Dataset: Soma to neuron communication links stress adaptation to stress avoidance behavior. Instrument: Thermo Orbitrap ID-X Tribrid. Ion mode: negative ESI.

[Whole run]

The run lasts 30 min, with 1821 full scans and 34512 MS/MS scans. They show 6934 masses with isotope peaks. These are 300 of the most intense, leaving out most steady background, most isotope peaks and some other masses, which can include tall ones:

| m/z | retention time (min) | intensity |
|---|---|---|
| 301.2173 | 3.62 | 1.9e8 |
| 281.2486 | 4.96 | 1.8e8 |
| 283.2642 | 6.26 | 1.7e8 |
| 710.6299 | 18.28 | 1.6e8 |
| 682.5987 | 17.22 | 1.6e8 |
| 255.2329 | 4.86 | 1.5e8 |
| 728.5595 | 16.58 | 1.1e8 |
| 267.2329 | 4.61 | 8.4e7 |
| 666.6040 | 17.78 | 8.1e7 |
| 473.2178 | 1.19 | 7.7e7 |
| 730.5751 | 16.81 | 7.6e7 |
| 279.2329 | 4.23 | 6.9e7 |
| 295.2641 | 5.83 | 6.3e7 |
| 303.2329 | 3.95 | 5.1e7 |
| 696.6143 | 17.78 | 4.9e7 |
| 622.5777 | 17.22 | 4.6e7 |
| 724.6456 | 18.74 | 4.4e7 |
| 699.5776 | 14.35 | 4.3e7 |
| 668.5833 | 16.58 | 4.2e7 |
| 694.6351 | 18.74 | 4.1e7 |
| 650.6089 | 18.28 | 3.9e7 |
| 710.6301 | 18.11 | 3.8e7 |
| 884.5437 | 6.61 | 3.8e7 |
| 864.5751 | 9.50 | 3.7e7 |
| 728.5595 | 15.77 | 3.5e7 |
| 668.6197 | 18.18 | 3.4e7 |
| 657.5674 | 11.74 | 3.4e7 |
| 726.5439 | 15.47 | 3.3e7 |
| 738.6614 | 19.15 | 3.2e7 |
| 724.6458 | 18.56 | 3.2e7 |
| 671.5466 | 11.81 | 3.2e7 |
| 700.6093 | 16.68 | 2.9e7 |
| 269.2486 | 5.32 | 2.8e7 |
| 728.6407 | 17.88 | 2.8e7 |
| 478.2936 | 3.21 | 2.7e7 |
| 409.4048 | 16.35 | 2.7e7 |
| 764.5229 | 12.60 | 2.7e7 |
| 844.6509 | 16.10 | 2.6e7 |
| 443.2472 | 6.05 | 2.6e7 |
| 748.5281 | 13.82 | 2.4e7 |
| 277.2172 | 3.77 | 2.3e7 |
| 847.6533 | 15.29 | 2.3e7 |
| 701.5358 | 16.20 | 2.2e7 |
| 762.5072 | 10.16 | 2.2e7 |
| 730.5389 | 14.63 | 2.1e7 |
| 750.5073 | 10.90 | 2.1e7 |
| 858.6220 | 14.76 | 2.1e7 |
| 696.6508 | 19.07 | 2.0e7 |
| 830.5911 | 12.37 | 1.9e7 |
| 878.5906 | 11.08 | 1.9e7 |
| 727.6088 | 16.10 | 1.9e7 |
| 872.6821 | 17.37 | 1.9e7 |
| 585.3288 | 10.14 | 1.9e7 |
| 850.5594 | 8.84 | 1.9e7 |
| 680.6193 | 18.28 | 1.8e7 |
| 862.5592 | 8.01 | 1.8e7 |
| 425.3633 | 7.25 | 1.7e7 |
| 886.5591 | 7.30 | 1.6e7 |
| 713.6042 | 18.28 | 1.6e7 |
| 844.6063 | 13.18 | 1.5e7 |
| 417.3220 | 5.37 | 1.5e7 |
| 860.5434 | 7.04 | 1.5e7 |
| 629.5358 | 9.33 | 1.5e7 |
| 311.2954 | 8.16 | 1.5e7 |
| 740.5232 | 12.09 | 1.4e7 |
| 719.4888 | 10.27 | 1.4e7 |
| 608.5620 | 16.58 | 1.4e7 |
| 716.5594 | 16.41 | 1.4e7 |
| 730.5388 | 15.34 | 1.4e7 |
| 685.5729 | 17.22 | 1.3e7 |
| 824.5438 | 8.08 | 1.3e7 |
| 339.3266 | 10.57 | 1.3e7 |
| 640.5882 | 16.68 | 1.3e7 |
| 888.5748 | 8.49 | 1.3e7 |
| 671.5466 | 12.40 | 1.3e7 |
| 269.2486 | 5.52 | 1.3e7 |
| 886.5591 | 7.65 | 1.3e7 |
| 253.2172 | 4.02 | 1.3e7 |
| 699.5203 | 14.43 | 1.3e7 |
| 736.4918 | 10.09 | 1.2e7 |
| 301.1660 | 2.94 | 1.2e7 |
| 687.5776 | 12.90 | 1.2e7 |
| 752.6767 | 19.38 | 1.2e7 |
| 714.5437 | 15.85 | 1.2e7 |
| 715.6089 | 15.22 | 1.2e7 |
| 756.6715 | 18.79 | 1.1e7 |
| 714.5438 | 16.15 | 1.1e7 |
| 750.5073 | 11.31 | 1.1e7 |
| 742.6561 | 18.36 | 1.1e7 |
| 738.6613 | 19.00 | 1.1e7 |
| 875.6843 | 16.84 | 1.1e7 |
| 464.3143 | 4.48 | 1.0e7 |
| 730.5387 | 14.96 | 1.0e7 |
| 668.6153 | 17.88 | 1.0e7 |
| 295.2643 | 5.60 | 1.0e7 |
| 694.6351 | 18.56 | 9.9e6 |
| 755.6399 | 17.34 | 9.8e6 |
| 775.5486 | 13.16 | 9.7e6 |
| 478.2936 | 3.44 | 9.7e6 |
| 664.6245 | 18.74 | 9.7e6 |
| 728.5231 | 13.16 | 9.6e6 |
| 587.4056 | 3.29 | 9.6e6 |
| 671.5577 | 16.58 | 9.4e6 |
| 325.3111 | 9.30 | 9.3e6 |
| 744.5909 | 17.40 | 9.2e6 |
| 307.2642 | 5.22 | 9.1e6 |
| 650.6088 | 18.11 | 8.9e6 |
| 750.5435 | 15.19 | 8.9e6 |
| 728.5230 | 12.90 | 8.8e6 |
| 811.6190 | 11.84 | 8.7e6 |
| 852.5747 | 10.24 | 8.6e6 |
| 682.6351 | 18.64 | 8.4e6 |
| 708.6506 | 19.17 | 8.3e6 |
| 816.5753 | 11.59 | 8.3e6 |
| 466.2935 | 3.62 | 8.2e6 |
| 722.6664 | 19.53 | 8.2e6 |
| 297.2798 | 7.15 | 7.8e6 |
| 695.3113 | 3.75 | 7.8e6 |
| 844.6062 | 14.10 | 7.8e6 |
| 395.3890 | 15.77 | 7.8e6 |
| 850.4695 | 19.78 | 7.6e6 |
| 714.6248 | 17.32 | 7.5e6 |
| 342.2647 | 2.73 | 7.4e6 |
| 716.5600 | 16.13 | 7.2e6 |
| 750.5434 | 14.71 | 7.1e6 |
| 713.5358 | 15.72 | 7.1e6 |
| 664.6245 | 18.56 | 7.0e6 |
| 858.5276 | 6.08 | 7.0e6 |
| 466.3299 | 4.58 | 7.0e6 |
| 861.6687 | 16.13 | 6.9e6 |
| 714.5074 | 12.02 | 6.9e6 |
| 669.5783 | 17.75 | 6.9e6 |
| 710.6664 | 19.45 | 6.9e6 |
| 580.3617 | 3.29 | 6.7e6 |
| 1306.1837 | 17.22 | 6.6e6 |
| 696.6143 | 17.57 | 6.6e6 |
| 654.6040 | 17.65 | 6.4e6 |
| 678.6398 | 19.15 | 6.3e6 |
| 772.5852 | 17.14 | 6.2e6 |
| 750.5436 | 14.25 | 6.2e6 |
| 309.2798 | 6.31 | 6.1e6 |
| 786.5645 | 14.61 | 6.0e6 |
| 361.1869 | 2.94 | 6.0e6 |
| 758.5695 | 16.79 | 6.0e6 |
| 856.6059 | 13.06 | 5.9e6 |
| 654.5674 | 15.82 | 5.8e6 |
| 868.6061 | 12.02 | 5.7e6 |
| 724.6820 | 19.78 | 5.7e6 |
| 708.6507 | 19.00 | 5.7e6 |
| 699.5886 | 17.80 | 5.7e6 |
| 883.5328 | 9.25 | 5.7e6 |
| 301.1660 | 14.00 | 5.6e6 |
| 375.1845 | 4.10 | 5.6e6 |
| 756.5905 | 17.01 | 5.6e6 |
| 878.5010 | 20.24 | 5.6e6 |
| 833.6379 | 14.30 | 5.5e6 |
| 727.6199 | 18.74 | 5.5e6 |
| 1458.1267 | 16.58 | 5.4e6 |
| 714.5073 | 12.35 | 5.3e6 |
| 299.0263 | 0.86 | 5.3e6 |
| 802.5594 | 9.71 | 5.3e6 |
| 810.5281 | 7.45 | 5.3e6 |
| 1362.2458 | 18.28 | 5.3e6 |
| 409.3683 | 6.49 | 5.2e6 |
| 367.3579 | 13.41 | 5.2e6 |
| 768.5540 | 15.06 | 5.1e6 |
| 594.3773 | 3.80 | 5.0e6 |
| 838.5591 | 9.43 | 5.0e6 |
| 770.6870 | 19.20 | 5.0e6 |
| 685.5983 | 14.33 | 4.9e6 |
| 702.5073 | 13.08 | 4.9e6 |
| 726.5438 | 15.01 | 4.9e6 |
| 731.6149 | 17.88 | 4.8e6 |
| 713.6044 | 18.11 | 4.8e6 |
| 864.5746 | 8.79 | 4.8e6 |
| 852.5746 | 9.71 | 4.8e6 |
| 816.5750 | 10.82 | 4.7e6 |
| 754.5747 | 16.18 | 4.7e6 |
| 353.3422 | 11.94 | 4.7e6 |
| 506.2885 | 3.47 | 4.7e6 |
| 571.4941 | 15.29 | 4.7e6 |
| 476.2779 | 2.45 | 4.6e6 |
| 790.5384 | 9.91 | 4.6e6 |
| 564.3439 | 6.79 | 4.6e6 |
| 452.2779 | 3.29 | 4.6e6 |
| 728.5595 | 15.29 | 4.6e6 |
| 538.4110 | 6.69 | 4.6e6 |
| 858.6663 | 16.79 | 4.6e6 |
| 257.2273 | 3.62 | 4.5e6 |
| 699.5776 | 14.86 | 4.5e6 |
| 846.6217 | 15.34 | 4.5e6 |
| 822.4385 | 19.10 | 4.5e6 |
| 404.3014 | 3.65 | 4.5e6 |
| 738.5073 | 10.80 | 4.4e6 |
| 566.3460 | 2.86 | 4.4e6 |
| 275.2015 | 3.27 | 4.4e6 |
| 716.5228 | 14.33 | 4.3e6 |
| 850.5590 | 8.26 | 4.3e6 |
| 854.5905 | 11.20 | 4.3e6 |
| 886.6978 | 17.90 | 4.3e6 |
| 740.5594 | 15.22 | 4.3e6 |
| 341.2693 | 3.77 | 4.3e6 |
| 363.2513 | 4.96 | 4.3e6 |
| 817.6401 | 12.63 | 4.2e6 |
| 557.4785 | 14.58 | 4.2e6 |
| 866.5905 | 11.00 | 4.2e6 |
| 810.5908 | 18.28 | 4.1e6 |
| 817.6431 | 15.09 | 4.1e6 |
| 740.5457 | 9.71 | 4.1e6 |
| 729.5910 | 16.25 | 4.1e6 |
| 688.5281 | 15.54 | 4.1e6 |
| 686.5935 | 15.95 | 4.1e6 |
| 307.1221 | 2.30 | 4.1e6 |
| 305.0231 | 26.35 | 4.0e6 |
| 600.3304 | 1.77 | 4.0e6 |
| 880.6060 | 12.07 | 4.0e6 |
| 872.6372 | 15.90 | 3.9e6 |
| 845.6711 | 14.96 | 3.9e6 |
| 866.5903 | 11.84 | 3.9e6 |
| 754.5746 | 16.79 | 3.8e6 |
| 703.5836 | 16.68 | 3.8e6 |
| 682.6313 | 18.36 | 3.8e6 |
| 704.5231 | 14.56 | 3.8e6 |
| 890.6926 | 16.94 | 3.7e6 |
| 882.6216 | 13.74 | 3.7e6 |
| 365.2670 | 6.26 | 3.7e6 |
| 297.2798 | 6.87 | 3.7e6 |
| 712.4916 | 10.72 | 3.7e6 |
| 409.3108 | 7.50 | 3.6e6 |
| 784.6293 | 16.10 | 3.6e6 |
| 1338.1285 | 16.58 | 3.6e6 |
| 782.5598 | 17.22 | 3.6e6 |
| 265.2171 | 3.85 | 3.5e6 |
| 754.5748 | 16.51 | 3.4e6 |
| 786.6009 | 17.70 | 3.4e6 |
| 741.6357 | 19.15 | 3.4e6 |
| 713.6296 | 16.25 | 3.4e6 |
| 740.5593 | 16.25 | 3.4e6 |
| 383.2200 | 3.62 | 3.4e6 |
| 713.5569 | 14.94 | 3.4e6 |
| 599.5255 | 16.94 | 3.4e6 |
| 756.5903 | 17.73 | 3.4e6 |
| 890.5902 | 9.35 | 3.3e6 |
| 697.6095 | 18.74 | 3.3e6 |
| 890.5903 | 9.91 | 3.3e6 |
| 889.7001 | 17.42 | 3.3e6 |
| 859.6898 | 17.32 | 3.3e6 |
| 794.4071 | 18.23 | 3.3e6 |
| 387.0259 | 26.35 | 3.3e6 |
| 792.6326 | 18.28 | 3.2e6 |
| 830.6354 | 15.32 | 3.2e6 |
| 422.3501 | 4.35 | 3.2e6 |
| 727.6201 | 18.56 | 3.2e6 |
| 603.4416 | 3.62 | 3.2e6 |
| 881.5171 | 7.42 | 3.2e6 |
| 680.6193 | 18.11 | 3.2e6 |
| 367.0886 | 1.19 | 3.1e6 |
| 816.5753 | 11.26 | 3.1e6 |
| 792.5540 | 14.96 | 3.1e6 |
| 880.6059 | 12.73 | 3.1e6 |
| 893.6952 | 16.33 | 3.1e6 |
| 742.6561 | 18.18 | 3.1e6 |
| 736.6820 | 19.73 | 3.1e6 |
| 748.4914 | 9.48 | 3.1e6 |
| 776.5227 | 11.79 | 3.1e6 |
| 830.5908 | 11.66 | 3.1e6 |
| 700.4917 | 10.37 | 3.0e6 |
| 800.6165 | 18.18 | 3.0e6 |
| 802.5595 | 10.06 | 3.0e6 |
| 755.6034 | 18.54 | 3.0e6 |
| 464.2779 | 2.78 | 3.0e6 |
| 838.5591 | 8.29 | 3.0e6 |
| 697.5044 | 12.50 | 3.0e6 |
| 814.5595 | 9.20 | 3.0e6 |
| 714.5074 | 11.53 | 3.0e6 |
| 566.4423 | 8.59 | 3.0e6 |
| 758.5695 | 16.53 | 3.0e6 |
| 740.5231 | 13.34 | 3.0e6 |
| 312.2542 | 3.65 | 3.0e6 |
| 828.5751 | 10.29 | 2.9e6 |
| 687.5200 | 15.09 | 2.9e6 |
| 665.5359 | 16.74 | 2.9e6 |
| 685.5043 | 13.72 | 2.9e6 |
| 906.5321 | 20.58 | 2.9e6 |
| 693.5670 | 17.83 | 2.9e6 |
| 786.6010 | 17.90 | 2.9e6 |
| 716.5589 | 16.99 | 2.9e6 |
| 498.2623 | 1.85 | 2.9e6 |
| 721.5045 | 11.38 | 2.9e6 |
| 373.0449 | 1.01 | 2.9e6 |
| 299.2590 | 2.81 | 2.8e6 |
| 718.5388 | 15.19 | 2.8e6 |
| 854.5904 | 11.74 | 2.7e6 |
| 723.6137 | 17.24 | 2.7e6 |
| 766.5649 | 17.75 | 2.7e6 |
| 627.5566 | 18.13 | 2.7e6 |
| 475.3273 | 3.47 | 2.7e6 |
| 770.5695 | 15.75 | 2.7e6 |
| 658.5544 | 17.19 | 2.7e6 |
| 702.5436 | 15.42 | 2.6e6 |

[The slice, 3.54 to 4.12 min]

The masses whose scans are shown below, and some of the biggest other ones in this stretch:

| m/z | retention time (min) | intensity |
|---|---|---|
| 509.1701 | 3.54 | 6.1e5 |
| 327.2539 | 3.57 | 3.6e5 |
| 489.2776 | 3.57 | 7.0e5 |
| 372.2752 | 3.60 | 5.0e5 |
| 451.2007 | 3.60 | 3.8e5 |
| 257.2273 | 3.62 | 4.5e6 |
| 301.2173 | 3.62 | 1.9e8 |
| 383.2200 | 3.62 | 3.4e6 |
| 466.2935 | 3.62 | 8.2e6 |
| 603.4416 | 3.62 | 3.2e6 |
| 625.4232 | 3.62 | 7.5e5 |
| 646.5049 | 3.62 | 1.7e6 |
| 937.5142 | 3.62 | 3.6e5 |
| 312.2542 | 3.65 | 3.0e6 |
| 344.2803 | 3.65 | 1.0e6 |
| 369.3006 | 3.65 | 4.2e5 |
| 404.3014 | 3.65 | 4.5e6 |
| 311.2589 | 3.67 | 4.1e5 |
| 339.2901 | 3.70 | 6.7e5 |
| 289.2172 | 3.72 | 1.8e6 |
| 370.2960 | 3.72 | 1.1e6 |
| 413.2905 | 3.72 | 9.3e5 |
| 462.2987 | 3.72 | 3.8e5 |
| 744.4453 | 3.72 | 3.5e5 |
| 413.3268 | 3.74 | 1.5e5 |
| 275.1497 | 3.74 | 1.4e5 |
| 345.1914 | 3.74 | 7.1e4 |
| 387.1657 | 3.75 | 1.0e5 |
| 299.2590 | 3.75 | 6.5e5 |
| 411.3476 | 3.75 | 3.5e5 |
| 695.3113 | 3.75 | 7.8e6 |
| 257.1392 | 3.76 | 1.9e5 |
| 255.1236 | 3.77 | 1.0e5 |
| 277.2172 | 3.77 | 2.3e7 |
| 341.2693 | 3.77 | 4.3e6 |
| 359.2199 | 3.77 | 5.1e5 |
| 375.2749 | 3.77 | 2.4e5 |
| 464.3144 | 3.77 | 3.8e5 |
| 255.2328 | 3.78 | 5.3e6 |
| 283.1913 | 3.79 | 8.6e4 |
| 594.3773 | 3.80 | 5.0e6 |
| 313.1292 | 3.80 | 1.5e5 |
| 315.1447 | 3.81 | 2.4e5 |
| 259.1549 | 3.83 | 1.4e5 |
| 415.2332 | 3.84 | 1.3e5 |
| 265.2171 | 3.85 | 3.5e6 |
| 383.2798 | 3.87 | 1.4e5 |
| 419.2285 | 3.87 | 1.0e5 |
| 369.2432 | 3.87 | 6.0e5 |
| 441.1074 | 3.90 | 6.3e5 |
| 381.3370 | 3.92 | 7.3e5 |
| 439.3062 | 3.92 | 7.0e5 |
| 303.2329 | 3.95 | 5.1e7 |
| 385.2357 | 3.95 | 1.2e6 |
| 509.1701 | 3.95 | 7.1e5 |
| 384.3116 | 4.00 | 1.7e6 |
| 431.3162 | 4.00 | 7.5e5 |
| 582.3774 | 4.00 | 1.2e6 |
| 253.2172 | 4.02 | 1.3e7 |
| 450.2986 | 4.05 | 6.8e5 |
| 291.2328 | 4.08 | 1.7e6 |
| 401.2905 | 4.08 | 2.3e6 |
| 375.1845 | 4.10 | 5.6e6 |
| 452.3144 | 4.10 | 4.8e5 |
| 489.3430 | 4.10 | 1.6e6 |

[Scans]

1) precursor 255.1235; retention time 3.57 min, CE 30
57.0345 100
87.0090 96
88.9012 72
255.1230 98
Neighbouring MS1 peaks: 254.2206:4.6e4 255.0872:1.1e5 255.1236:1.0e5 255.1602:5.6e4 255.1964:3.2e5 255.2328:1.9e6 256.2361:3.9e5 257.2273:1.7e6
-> Ion formula C13H19O5-; adduct and structure open. Confidence 0.95.

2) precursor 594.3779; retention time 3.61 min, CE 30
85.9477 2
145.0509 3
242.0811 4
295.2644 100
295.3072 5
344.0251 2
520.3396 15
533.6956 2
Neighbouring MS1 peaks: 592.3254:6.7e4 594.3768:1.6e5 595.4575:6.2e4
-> A weak lead: LPC 19:1, C27H54NO7P, [M+CH3COO]-. Confidence 0.57.

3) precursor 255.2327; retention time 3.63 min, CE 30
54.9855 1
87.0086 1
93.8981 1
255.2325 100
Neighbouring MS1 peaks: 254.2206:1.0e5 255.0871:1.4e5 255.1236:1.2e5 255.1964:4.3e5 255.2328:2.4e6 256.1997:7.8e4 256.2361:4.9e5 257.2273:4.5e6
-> Ion formula probably C16H31O2-. This scan alone may not settle the call.

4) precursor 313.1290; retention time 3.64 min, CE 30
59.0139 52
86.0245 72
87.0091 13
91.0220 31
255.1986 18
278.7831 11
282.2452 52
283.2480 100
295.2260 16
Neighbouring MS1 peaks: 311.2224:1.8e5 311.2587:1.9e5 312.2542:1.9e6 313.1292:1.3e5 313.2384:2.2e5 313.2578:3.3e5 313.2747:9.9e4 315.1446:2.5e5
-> Ion formula probably C15H21O7-. This scan alone may not settle the call. Some main peaks are unassigned, so the spectrum may be mixed. The spectrum may be mixed.

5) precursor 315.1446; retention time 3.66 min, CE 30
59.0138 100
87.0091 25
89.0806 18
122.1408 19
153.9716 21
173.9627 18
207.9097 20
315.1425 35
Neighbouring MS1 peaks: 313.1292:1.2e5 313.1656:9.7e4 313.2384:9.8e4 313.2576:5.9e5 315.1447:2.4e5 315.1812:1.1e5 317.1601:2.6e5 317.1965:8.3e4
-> Ion formula probably C15H23O7-. This scan alone may not settle the call. Confidence 0.82.

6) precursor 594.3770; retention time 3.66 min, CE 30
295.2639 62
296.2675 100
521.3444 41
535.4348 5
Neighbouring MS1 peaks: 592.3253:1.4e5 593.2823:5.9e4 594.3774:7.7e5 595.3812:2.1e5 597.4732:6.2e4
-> Ion formula C29H57NO9P-; adduct and structure open. This scan alone may not settle the call.

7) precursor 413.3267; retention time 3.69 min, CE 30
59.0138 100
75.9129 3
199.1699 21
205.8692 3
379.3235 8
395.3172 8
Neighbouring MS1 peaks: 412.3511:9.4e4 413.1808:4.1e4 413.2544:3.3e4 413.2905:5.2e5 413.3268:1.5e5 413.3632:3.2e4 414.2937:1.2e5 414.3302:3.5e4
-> Ion formula C24H45O5-; adduct and structure open. Confidence 0.99.

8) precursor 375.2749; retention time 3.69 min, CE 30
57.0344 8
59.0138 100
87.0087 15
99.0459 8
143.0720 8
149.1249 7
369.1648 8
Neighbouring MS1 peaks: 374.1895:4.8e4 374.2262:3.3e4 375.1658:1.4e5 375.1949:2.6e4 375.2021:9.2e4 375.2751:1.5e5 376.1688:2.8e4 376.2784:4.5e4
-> Ion formula C20H39O6-; adduct and structure open. Confidence 0.97.

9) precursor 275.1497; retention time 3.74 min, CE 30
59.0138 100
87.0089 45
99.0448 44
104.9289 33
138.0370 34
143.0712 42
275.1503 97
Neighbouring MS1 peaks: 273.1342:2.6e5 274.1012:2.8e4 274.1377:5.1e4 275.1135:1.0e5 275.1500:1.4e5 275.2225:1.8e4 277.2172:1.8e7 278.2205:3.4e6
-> Ion formula C13H23O6-; adduct and structure open. Confidence 0.99.

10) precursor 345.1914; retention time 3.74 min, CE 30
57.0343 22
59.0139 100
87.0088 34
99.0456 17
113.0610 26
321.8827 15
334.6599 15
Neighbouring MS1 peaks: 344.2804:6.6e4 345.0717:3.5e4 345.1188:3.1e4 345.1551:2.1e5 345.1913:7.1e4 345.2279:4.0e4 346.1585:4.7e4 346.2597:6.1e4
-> Ion formula C17H29O7-; adduct and structure open. Confidence 0.98.

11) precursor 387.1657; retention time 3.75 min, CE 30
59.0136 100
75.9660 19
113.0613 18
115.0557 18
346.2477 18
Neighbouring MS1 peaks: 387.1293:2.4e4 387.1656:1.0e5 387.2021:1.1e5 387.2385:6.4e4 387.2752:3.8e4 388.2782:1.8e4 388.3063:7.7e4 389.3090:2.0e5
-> Ion formula C18H27O9-; adduct and structure open. Confidence 0.93.

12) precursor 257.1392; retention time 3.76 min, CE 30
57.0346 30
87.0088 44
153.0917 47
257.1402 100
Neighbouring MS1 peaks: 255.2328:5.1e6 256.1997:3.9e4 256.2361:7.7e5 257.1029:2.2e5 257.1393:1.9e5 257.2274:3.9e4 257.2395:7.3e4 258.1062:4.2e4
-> Ion formula C13H21O5-; adduct and structure open. Confidence 0.98.
Structure candidates for C13H22O5 [M-H]-, most likely first:
0.09 propyl 6-(2-methyl-1,3-dioxolan-2-yl)-3-oxohexanoate, CCCOC(=O)CC(=O)CCCC1(C)OCCO1
0.05 3-oxo-4,4-di(propan-2-yloxy)hept-6-enoic acid, C=CCC(OC(C)C)(OC(C)C)C(=O)CC(=O)O
0.86 none of these

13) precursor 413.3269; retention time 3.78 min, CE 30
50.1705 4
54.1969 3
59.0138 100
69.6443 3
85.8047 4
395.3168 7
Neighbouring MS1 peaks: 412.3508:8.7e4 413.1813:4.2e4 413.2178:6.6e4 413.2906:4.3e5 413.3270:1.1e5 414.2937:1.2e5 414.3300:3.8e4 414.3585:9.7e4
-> Ion formula C24H45O5-; adduct and structure open. Confidence 0.99. The spectrum may be mixed.

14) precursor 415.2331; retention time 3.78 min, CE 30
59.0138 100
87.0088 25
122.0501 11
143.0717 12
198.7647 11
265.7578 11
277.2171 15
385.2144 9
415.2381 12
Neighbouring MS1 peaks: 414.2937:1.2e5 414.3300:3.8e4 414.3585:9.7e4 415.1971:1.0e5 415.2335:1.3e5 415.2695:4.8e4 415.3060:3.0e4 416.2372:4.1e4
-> Ion formula C21H35O8-; adduct and structure open. Confidence 0.98.

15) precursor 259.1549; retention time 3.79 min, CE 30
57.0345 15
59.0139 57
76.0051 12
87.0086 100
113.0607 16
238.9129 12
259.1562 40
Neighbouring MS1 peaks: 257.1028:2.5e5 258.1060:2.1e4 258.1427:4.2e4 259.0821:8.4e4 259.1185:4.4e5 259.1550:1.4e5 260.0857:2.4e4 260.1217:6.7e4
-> Ion formula C13H23O5-; adduct and structure open. Confidence 1.00.

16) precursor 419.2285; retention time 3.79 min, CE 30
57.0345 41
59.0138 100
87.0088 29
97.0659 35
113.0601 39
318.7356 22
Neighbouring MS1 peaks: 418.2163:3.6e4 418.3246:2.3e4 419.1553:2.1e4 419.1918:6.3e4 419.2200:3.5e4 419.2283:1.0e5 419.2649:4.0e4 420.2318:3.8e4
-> Ion formula C20H35O9-; adduct and structure open. Confidence 0.94.

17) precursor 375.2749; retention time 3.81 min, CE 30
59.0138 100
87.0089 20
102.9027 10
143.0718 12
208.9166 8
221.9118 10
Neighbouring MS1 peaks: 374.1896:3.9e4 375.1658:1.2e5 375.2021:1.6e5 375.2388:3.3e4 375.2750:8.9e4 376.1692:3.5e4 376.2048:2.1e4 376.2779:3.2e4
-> Ion formula C20H39O6-; adduct and structure open. Confidence 0.97.

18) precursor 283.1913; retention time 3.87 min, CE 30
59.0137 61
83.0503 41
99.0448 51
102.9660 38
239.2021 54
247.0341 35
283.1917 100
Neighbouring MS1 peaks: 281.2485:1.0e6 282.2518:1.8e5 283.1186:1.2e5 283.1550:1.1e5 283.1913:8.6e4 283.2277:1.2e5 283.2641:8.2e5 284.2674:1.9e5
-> Ion formula C16H27O4-; adduct and structure open. Confidence 0.97.

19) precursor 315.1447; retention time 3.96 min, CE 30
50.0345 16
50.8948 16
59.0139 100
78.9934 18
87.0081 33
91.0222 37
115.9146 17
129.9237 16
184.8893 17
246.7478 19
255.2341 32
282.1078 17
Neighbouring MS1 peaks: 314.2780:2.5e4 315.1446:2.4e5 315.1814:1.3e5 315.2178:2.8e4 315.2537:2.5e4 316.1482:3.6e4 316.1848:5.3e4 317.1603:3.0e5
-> Ion formula probably C15H23O7-. This scan alone may not settle the call. Some main peaks are unassigned, so the spectrum may be mixed.

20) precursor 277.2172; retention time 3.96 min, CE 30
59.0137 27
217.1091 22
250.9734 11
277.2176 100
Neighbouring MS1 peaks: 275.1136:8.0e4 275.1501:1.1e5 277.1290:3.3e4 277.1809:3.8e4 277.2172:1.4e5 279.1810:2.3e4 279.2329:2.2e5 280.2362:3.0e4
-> Ion formula C18H29O2-; adduct and structure open. This scan alone may not settle the call.

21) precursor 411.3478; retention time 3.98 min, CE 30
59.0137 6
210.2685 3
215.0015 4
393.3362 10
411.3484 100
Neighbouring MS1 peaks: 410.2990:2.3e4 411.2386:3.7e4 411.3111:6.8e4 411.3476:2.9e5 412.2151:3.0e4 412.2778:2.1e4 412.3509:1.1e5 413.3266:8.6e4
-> Ion formula C25H47O4-; adduct and structure open.

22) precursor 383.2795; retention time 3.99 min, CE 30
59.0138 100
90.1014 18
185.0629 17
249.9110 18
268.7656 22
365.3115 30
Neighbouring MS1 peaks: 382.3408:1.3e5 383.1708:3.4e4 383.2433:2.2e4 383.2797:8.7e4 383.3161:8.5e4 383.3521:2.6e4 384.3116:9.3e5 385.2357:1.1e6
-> Ion formula probably C22H39O5-. The spectrum may be mixed.

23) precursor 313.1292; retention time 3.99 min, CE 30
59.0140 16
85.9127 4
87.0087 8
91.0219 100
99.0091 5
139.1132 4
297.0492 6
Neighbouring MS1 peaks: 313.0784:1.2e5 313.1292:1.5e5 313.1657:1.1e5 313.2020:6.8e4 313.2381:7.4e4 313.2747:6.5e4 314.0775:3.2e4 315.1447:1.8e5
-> Ion formula probably C15H21O7-. This scan alone may not settle the call. Some main peaks are unassigned, so the spectrum may be mixed. The spectrum may be mixed.

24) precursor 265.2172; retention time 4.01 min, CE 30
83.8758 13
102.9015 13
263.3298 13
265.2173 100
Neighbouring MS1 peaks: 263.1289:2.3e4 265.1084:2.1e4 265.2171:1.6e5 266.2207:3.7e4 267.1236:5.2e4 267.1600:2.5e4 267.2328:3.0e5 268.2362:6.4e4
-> Ion formula C17H29O2-; adduct and structure open. This scan alone may not settle the call.

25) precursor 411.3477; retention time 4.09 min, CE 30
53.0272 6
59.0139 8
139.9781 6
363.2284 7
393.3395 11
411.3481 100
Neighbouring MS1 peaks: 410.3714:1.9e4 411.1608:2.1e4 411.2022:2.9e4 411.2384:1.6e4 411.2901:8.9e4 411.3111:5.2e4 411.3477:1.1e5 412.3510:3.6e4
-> Ion formula C25H47O4-; adduct and structure open. The spectrum may be mixed.

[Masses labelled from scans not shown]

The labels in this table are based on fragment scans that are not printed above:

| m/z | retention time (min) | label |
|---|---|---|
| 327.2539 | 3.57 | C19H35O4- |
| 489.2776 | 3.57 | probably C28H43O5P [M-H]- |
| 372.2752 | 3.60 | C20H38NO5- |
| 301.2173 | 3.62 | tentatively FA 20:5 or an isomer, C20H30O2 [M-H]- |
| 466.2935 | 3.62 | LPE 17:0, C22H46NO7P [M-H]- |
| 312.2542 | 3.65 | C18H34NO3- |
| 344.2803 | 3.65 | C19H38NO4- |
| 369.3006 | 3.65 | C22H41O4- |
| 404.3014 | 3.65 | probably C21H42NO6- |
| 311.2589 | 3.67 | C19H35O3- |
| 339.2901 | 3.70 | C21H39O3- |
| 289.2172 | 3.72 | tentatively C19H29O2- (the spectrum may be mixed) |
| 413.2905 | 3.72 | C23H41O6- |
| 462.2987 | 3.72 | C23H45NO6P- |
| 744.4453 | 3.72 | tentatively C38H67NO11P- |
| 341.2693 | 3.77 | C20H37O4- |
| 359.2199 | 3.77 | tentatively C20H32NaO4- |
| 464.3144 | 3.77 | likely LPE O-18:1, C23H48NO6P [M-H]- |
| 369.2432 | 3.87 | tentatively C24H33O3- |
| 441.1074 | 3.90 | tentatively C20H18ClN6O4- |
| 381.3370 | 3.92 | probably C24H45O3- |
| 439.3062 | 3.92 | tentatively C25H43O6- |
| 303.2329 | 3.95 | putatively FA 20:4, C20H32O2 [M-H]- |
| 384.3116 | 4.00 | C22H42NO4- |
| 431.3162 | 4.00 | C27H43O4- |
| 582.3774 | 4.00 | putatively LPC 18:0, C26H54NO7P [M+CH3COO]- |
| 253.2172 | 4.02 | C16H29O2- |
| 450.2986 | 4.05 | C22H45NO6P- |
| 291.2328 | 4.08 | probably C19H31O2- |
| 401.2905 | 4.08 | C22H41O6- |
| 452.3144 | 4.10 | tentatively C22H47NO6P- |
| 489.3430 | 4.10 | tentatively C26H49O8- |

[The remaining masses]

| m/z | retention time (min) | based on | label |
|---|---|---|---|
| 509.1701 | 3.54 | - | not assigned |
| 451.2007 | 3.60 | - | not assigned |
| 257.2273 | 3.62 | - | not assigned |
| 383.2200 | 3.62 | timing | probably [M-H+CH3COONa]- of the molecule that gives 301.2173 (tentatively FA 20:5 or an isomer) |
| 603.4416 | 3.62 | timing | probably [2M-H]- of the molecule that gives 301.2173 (tentatively FA 20:5 or an isomer) |
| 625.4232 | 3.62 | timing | probably [2M+Na-2H]- of the molecule that gives 301.2173 (tentatively FA 20:5 or an isomer) |
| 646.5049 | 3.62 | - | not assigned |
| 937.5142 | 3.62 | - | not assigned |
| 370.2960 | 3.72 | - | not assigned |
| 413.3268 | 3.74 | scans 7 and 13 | C24H45O5- |
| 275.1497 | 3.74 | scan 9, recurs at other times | C13H23O6- (perhaps background, or a peak's tail) |
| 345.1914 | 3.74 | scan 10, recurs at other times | C17H29O7- (perhaps background, or a peak's tail) |
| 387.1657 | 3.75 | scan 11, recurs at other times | C18H27O9- (perhaps background, or a peak's tail) |
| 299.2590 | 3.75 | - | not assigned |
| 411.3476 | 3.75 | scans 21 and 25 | probably C25H47O4- |
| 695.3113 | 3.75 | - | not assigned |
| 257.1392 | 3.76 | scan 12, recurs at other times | C13H21O5- (perhaps background, or a peak's tail) |
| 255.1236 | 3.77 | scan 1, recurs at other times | C13H19O5- (perhaps background, or a peak's tail) |
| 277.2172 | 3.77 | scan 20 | probably C18H29O2- |
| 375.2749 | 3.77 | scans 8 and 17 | C20H39O6- |
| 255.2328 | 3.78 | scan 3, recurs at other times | tentatively C16H31O2- (perhaps background, or a peak's tail) |
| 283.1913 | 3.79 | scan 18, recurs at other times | C16H27O4- (perhaps background, or a peak's tail) |
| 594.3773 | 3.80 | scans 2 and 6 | tentatively LPC 19:1, C27H54NO7P [M+CH3COO]- |
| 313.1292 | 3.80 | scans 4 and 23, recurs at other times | tentatively C15H21O7- (the spectrum may be mixed) (perhaps background, or a peak's tail) |
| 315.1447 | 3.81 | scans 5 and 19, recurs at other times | tentatively C15H23O7- (perhaps background, or a peak's tail) |
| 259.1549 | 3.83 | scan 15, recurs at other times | C13H23O5- (perhaps background, or a peak's tail) |
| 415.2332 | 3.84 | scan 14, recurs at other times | C21H35O8- (perhaps background, or a peak's tail) |
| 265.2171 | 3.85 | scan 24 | probably C17H29O2- |
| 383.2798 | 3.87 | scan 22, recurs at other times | tentatively C22H39O5- (the spectrum may be mixed) (perhaps background, or a peak's tail) |
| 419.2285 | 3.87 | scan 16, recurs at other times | C20H35O9- (perhaps background, or a peak's tail) |
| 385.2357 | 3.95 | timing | probably [M-H+CH3COONa]- of the molecule that gives 303.2329 (putatively FA 20:4) |
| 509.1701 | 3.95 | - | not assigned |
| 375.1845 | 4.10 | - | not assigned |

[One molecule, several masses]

- At 3.62 min, 4 masses probably come from one molecule, tentatively FA 20:5 or an isomer (C20H30O2): 301.2173 [M-H]-, 383.2200 [M-H+CH3COONa]-, 603.4416 [2M-H]- and 625.4232 [2M+Na-2H]-.
- At 3.95 min, 2 masses probably come from one molecule, putatively FA 20:4 (C20H32O2): 303.2329 [M-H]- and 385.2357 [M-H+CH3COONa]-.